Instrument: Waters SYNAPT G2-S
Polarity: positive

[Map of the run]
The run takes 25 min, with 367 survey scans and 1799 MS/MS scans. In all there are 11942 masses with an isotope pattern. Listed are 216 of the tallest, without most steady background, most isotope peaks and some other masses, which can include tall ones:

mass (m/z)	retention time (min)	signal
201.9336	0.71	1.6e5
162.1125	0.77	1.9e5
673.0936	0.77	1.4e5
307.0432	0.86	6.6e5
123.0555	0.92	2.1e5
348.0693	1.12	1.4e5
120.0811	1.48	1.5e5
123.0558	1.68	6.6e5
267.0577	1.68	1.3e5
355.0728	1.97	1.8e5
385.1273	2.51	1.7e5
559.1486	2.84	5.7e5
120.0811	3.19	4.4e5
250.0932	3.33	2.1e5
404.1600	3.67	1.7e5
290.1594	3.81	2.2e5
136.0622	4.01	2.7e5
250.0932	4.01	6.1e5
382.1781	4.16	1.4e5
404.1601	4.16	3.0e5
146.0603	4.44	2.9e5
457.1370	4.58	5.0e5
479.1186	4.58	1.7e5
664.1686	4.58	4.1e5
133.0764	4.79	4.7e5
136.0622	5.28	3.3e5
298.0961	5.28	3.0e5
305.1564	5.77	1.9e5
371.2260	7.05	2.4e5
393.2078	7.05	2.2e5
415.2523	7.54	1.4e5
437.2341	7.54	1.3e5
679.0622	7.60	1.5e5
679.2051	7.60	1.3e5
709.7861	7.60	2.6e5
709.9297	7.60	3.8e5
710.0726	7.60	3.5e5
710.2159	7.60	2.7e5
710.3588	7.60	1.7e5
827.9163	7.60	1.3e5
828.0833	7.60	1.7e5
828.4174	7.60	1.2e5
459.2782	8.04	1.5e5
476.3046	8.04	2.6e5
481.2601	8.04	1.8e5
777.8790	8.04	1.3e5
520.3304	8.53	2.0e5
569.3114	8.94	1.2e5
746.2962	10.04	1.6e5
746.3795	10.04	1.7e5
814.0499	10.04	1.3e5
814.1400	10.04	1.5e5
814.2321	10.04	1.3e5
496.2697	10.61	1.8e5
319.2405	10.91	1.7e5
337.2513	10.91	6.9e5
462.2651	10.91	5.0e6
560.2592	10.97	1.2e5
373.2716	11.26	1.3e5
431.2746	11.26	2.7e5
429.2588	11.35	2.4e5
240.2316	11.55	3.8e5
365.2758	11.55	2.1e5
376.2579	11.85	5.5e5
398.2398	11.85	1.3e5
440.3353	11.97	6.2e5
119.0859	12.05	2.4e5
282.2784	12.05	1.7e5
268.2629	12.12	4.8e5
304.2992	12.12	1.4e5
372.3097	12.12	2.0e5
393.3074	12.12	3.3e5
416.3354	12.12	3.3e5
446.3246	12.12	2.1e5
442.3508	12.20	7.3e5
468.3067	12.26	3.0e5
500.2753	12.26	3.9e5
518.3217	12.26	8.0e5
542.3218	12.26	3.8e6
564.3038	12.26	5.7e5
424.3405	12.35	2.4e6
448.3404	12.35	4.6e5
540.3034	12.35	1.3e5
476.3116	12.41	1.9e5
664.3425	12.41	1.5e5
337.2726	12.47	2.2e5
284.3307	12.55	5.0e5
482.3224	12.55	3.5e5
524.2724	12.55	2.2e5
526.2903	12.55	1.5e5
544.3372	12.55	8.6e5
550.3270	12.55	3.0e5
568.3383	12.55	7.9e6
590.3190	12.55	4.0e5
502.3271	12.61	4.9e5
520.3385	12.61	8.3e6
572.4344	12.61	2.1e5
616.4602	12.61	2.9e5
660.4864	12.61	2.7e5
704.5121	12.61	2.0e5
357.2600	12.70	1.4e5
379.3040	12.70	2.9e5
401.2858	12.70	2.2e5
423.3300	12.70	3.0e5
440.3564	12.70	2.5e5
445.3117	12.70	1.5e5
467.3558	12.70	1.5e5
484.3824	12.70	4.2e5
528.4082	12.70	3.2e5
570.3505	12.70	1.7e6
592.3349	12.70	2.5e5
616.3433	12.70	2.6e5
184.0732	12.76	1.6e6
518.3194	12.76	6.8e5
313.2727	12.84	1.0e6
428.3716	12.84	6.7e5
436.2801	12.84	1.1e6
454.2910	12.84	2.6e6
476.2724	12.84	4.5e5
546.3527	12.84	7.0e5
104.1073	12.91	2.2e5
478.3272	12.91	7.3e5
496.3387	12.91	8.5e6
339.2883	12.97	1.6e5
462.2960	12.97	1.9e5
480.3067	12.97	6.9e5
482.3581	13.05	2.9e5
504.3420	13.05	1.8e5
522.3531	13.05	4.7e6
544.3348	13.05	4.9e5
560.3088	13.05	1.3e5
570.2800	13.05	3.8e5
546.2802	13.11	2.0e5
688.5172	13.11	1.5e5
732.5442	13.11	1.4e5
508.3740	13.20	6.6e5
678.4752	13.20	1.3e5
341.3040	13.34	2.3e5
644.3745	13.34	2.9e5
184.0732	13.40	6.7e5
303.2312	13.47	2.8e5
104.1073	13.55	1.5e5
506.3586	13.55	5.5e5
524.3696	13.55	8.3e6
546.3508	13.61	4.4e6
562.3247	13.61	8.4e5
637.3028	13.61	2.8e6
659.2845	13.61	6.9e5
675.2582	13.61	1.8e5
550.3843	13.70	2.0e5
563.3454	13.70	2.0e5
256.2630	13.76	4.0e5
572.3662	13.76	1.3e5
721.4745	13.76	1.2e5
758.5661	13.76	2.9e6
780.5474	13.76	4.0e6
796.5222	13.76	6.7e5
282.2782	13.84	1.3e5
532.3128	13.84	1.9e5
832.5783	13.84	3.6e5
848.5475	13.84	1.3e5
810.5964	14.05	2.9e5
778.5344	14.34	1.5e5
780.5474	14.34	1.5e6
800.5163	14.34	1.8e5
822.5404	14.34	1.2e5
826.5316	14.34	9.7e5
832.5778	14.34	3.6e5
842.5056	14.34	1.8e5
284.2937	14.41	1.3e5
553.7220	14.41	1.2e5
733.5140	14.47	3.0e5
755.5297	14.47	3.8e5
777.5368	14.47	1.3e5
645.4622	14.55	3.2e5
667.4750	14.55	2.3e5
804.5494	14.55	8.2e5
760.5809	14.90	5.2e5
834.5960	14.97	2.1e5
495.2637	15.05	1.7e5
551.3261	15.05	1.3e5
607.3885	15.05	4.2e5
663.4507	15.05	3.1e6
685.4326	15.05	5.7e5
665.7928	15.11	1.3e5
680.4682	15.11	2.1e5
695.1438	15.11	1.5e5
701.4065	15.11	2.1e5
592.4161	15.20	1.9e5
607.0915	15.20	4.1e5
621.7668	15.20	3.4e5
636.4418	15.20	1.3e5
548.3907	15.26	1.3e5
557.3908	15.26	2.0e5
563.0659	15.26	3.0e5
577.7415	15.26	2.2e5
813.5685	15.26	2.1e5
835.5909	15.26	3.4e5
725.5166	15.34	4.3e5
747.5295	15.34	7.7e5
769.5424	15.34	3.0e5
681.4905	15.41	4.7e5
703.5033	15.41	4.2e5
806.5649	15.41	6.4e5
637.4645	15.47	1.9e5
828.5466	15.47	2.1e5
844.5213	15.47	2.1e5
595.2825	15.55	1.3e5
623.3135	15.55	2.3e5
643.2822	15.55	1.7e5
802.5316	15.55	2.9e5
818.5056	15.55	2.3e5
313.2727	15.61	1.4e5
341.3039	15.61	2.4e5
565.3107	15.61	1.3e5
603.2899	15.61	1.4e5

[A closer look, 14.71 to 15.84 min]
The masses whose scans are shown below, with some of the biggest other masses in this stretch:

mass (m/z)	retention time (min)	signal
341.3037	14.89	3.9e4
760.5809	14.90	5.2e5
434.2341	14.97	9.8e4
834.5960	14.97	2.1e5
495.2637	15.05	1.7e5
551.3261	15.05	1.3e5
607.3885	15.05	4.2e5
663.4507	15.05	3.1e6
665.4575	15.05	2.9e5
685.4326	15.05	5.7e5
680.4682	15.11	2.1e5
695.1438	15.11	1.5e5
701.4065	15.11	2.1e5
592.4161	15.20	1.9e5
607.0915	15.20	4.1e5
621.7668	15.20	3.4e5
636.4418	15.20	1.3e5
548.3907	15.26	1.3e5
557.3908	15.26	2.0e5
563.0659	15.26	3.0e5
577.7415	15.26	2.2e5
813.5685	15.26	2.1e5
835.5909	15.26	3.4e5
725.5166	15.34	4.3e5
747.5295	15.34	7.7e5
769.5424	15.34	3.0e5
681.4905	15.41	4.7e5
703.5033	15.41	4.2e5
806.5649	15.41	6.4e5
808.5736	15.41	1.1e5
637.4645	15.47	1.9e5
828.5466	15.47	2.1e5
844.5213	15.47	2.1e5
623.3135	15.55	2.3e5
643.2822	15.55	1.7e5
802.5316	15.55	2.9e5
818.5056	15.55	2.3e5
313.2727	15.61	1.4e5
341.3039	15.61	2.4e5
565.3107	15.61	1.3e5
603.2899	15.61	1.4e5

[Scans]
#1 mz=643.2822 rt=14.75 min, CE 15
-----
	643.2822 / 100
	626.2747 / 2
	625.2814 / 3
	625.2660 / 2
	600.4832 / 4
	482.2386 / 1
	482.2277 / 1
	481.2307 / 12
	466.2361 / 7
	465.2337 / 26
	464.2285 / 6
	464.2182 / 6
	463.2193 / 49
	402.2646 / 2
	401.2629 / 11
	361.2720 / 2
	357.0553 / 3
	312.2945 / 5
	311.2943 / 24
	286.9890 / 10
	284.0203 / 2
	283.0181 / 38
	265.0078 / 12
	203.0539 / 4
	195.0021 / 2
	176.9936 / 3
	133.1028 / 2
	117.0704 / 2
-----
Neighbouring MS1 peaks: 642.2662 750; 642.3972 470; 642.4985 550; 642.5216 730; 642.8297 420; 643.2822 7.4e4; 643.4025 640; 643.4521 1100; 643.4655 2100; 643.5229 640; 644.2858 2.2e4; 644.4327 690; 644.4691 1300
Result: Losses from the precursor: C6H10O5 to 481.2307. Composition C29H49NaO12P+; not identified further.

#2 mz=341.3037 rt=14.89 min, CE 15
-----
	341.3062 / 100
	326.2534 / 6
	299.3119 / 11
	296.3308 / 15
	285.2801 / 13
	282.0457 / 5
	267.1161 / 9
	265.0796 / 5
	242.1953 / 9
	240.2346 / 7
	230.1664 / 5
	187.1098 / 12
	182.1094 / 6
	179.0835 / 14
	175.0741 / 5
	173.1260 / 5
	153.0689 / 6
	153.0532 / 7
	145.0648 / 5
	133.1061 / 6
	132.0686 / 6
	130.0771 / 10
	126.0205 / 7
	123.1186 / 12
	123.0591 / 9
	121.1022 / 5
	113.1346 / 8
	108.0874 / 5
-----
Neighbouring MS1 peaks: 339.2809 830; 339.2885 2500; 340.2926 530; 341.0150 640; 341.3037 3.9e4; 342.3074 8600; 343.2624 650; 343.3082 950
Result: Ion formula probably C21H41O3+. May be an in-source fragment.

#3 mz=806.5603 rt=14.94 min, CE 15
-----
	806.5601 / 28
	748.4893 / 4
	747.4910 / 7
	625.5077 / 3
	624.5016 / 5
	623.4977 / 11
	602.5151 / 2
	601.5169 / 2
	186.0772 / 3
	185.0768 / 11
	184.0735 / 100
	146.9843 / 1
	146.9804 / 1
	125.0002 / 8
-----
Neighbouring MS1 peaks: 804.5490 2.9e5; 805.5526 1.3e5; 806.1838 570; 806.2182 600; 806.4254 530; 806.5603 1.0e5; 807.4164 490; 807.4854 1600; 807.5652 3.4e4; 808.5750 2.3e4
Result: Ion C46H81NO8P+, likely [M+H]+ of C46H80NO8P; structure open. Class: Glycerophospholipids.

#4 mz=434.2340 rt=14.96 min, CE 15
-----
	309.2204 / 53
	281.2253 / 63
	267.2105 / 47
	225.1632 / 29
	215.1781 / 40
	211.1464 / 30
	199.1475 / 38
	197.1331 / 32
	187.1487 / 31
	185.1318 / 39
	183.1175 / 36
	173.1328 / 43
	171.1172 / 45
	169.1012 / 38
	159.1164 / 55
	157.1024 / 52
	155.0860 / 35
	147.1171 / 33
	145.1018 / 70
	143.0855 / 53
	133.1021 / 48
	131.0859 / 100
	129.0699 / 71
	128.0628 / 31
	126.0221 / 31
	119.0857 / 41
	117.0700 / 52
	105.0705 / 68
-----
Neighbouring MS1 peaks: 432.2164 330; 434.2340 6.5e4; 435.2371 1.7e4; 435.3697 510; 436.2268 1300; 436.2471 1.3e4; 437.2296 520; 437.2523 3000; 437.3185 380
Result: A weak lead: FA 22:7 amide of taurine, C24H35NO4S, [M+H]+.

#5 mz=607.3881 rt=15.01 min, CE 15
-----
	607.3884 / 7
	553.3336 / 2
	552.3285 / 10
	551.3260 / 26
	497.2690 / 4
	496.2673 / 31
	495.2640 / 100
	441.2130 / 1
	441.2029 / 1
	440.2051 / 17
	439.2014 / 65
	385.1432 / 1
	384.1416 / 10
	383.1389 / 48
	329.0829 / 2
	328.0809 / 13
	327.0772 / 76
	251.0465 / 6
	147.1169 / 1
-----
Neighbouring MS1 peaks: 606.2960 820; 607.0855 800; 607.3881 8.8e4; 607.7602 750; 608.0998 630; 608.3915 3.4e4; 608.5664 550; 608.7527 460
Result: Ion C38H56O4P+, likely [M+H]+ of C38H55O4P; structure open. Class: Organic phosphoric acids and derivatives.
Structure candidates for C38H55O4P [M+H]+, most likely first:
  20% CC(C)(C)c1ccc(OP(=O)(Oc2ccc(C(C)(C)C)cc2C(C)(C)C)Oc2ccc(C(C)(C)C)cc2C(C)(C)C)cc1 (in silico)
  80% something else

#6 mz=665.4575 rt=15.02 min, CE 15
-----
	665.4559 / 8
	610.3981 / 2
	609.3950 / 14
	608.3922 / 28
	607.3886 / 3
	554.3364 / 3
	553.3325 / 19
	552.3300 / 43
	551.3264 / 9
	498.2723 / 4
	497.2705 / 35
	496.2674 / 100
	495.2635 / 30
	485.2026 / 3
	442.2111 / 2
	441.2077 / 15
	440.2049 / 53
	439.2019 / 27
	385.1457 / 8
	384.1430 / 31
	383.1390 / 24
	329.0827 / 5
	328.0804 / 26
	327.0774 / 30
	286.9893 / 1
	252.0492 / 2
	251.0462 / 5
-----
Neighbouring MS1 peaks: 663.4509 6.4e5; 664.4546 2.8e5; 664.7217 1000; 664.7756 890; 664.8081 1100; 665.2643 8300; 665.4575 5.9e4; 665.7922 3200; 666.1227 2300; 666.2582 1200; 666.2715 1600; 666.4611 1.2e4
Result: Ion formula probably C42H64O4P+. The selected precursor is its M+2 isotope peak.

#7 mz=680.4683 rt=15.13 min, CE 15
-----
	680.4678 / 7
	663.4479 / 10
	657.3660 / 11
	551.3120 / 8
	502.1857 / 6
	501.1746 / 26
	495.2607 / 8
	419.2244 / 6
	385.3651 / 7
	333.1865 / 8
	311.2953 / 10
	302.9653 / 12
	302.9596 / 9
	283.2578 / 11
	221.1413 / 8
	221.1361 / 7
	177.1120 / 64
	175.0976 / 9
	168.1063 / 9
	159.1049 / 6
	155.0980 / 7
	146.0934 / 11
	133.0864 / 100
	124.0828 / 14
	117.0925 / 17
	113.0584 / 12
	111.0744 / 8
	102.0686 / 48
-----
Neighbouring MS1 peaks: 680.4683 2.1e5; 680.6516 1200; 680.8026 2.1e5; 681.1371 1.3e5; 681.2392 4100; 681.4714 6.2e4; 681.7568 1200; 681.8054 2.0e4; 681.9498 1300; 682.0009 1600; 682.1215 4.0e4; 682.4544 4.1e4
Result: Low-mass fragments fit 117.0925 C6H13O2+. The spectrum may be mixed.

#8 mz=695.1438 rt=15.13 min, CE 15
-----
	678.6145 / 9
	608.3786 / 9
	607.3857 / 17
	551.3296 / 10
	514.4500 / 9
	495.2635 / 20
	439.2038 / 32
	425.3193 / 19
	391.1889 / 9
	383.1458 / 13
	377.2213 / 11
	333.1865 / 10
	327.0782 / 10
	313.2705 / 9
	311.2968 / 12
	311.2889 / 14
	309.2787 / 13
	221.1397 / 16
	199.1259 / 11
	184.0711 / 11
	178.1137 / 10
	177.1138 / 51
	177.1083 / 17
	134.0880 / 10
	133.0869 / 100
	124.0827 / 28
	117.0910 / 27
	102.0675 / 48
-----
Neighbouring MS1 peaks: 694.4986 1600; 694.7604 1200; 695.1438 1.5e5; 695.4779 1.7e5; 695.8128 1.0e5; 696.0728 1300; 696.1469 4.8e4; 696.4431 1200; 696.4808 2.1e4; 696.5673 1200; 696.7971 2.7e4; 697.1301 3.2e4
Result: Low-mass fragments fit 133.0869 C6H13O3+. The spectrum may be mixed.

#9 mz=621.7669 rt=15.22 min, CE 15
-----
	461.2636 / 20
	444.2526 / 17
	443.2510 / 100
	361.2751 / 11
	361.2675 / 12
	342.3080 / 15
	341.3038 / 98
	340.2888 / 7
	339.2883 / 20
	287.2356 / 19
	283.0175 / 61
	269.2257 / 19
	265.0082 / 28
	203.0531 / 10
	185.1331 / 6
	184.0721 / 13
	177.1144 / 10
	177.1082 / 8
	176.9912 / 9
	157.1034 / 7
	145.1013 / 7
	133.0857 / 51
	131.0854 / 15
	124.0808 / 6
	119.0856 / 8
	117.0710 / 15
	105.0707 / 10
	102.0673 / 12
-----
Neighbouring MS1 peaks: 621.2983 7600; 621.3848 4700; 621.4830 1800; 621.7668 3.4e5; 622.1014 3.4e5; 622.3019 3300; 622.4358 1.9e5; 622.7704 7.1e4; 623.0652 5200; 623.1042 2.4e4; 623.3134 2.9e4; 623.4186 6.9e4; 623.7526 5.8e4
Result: Low-mass fragments fit 145.1013 C11H13+, 131.0854 C10H11+, 119.0856 C9H11+, 117.0710 C9H9+, 105.0707 C8H9+. The spectrum may be mixed.

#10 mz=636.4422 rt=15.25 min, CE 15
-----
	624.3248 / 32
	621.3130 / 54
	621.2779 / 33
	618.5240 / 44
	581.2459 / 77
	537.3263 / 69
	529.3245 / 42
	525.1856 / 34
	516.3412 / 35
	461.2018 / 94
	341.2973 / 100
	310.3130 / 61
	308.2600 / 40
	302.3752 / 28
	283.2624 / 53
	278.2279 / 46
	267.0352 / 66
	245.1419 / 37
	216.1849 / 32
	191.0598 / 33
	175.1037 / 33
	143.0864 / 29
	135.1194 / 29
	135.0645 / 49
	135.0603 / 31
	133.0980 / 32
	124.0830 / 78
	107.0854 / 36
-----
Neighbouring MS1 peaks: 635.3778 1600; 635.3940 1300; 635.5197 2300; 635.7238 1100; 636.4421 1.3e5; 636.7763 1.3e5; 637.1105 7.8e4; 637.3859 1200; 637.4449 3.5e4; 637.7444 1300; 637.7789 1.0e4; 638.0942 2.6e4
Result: Low-mass fragments fit 143.0864 C11H11+, 107.0854 C8H11+. The spectrum may be mixed.

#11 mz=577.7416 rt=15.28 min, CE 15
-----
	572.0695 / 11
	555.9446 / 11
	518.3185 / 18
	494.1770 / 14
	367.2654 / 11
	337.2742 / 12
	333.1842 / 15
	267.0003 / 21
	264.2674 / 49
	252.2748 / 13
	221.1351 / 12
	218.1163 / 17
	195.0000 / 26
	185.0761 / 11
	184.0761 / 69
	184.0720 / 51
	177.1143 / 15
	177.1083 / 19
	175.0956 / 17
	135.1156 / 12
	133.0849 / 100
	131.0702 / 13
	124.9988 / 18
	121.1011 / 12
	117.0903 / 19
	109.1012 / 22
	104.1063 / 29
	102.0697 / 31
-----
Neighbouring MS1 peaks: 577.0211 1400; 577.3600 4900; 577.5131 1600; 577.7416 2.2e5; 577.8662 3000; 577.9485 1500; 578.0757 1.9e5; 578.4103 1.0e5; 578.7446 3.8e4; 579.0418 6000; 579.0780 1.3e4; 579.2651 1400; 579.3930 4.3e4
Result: Low-mass fragments fit 121.1011 C9H13+, 109.1012 C8H13+, 104.1063 C5H14NO+. The spectrum may be mixed.

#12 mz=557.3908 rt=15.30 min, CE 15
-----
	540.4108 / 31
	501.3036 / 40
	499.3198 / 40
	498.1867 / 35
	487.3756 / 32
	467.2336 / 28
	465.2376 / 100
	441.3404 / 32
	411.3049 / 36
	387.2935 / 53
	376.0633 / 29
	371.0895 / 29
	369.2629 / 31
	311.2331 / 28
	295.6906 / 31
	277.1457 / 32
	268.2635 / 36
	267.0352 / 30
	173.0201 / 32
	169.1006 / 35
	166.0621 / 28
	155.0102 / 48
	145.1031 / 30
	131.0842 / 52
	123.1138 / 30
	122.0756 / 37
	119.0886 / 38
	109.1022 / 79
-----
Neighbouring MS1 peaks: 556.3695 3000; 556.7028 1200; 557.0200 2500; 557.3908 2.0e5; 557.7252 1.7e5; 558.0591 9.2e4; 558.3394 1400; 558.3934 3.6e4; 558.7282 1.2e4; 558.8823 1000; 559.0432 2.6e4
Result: Low-mass fragments fit 109.1022 C8H13+. The spectrum may be mixed.

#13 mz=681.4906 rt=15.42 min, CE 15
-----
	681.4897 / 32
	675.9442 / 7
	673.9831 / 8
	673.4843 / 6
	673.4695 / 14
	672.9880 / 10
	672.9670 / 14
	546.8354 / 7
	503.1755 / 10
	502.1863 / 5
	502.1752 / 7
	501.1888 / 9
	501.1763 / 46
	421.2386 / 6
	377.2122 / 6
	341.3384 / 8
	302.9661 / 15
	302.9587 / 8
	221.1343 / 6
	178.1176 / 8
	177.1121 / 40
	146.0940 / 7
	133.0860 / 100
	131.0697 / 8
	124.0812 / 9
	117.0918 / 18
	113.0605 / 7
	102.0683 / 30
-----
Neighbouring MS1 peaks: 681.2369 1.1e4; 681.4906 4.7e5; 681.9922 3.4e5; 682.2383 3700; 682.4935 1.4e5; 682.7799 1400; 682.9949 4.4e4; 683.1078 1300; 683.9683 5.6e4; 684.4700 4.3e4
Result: Reads as siloxane background ion. A better scan would help confirm this.

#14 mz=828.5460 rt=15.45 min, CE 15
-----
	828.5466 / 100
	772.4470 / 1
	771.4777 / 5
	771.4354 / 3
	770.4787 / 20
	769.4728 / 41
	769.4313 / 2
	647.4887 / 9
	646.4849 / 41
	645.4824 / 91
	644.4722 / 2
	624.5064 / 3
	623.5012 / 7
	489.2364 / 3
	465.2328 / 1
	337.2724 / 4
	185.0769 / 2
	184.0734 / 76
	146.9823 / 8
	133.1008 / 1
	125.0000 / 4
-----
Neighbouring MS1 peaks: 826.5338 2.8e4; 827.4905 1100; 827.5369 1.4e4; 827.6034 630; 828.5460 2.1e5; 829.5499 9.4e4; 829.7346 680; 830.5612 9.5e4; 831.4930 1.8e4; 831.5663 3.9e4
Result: This mass peaks at the same time as that of scan 3, and the two masses fit one molecule, C46H80NO8P, as [M+H]+ there and [M+Na]+ here. A weak lead: PC 38:6, C46H80NO8P, [M+Na]+.

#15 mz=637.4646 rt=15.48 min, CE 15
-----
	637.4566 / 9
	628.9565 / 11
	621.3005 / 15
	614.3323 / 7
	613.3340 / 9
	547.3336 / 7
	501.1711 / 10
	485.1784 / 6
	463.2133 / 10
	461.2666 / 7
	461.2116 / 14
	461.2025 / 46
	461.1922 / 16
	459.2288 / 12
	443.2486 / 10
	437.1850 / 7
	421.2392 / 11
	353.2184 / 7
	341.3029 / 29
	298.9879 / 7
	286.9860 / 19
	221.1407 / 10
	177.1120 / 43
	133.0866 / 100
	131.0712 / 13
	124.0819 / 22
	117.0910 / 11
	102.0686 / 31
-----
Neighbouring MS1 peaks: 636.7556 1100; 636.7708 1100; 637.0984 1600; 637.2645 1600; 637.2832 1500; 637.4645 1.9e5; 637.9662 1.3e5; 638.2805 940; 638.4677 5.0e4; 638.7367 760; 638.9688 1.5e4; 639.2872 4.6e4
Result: Low-mass fragments fit 131.0712 C6H11O3+.

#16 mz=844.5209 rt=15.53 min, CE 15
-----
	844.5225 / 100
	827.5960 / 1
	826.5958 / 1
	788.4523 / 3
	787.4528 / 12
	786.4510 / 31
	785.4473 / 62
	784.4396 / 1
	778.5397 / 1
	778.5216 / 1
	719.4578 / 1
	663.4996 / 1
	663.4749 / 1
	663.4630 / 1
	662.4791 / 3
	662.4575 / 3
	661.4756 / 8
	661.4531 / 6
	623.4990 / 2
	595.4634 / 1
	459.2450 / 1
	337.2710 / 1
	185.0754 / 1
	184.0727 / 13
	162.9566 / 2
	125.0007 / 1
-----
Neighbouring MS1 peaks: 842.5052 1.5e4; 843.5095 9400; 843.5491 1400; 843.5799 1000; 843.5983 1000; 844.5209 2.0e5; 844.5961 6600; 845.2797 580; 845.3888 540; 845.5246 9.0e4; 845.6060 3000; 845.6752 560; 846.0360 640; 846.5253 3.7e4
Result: Elutes with scan 14, and together they fit one molecule, C46H80NO8P, as [M+Na]+ there and [M+K]+ here. The ion is then C46H80KNO8P+.

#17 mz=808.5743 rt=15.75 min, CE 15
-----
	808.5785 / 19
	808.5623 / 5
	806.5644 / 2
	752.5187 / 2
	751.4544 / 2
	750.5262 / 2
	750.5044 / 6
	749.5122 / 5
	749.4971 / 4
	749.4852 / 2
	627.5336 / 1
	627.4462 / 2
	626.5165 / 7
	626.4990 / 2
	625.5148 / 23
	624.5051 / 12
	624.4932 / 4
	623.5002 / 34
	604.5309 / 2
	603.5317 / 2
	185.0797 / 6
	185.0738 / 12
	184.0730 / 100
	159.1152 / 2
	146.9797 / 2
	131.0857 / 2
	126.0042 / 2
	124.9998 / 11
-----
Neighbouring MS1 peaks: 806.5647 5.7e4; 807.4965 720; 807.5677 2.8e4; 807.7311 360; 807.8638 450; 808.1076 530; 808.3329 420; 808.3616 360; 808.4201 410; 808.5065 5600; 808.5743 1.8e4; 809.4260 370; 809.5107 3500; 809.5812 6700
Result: Likely the lipid PC 38:6 (C46H80NO8P, [M+H]+). The selected precursor is its M+2 isotope peak.

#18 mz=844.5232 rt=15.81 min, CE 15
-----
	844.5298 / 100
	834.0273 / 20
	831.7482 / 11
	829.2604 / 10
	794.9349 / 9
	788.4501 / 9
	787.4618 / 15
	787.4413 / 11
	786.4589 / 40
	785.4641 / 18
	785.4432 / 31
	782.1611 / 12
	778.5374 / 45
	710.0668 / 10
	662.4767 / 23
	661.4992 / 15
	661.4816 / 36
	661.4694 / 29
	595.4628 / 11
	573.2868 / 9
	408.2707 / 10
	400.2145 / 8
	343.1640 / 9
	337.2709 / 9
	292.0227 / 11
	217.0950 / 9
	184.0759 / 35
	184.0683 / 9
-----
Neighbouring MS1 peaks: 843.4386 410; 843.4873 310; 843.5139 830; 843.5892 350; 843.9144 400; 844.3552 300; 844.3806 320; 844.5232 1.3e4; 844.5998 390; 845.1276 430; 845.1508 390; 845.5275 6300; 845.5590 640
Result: This mass peaks at the same time as that of scan 14, and the two masses fit one molecule, C46H80NO8P, as [M+Na]+ there and [M+K]+ here. A weak lead: PC 38:6, C46H80NO8P, [M+K]+. This ion alone may not settle the call.

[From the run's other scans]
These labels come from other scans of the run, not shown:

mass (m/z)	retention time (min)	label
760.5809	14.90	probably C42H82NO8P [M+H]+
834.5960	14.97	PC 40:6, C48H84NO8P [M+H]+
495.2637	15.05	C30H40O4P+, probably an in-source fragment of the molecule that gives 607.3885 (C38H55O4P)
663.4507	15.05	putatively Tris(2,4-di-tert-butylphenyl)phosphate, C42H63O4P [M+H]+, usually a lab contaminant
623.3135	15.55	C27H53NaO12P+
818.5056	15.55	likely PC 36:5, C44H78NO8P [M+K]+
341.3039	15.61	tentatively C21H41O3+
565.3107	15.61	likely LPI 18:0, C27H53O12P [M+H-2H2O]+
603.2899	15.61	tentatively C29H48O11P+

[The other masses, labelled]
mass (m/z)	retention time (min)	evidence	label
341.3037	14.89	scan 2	tentatively C21H41O3+
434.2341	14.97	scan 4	tentatively FA 22:7 amide of taurine, C24H35NO4S [M+H]+
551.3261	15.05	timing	probably an in-source fragment of the molecule that gives 607.3885 (C38H55O4P)
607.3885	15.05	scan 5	probably C38H55O4P [M+H]+
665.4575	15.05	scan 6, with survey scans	probably an isotope peak of 663.4507
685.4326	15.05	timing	probably [M+Na]+ of the molecule that gives 663.4507 (putatively Tris(2,4-di-tert-butylphenyl)phosphate), usually a lab contaminant
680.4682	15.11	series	probably an ethoxylated polymer, one of a series 44.026 Da apart in neutral mass
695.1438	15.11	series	probably an ethoxylated polymer, one of a series 44.026 Da apart in neutral mass
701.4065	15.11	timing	probably [M+K]+ of the molecule that gives 663.4507 (putatively Tris(2,4-di-tert-butylphenyl)phosphate), usually a lab contaminant
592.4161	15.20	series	probably an ethoxylated polymer, one of a series 44.026 Da apart in neutral mass
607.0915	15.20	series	probably an ethoxylated polymer, one of a series 44.026 Da apart in neutral mass
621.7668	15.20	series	probably an ethoxylated polymer, one of a series 44.026 Da apart in neutral mass
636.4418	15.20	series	probably an ethoxylated polymer, one of a series 44.026 Da apart in neutral mass
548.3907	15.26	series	probably an ethoxylated polymer, one of a series 44.026 Da apart in neutral mass
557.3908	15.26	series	probably an ethoxylated polymer, one of a series 44.026 Da apart in neutral mass
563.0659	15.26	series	probably an ethoxylated polymer, one of a series 44.026 Da apart in neutral mass
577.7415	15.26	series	probably an ethoxylated polymer, one of a series 44.026 Da apart in neutral mass
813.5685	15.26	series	probably an ethoxylated polymer, one of a series 44.026 Da apart in neutral mass
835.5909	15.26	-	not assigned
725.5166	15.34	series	probably an ethoxylated polymer, one of a series 44.026 Da apart in neutral mass
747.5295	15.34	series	probably an ethoxylated polymer, one of a series 44.026 Da apart in neutral mass
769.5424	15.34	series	probably an ethoxylated polymer, one of a series 44.026 Da apart in neutral mass
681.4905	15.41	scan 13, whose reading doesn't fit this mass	probably an ethoxylated polymer, one of a series 44.026 Da apart in neutral mass
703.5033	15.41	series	probably an ethoxylated polymer, one of a series 44.026 Da apart in neutral mass
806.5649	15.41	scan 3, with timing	probably [M+H]+ of the molecule that gives 828.5466 (tentatively PC 38:6)
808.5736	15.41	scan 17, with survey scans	probably an isotope peak of 806.5649
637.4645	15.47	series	probably an ethoxylated polymer, one of a series 44.026 Da apart in neutral mass
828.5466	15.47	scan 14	tentatively PC 38:6, C46H80NO8P [M+Na]+
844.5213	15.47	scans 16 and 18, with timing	probably [M+K]+ of the molecule that gives 828.5466 (tentatively PC 38:6)
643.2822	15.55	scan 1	probably C29H49NaO12P+
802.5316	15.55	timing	probably [M+Na]+ of the molecule that gives 818.5056 (likely PC 36:5)
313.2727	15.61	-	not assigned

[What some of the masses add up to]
- At 15.05 min, 3 masses probably come from one molecule, putatively Tris(2,4-di-tert-butylphenyl)phosphate (C42H63O4P), usually a lab contaminant: 663.4507 [M+H]+, 685.4326 [M+Na]+ and 701.4065 [M+K]+.
- At 15.05 min, 3 masses probably come from one molecule, C38H55O4P: 607.3885 [M+H]+, 495.2637 fragment and 551.3261 fragment.
- At 15.47 min, 3 masses probably come from one molecule, tentatively PC 38:6 (C46H80NO8P): 828.5466 [M+Na]+, 806.5649 [M+H]+ and 844.5213 [M+K]+.
- At 15.55 min, 2 masses probably come from one molecule, likely PC 36:5 (C44H78NO8P): 818.5056 [M+K]+ and 802.5316 [M+Na]+.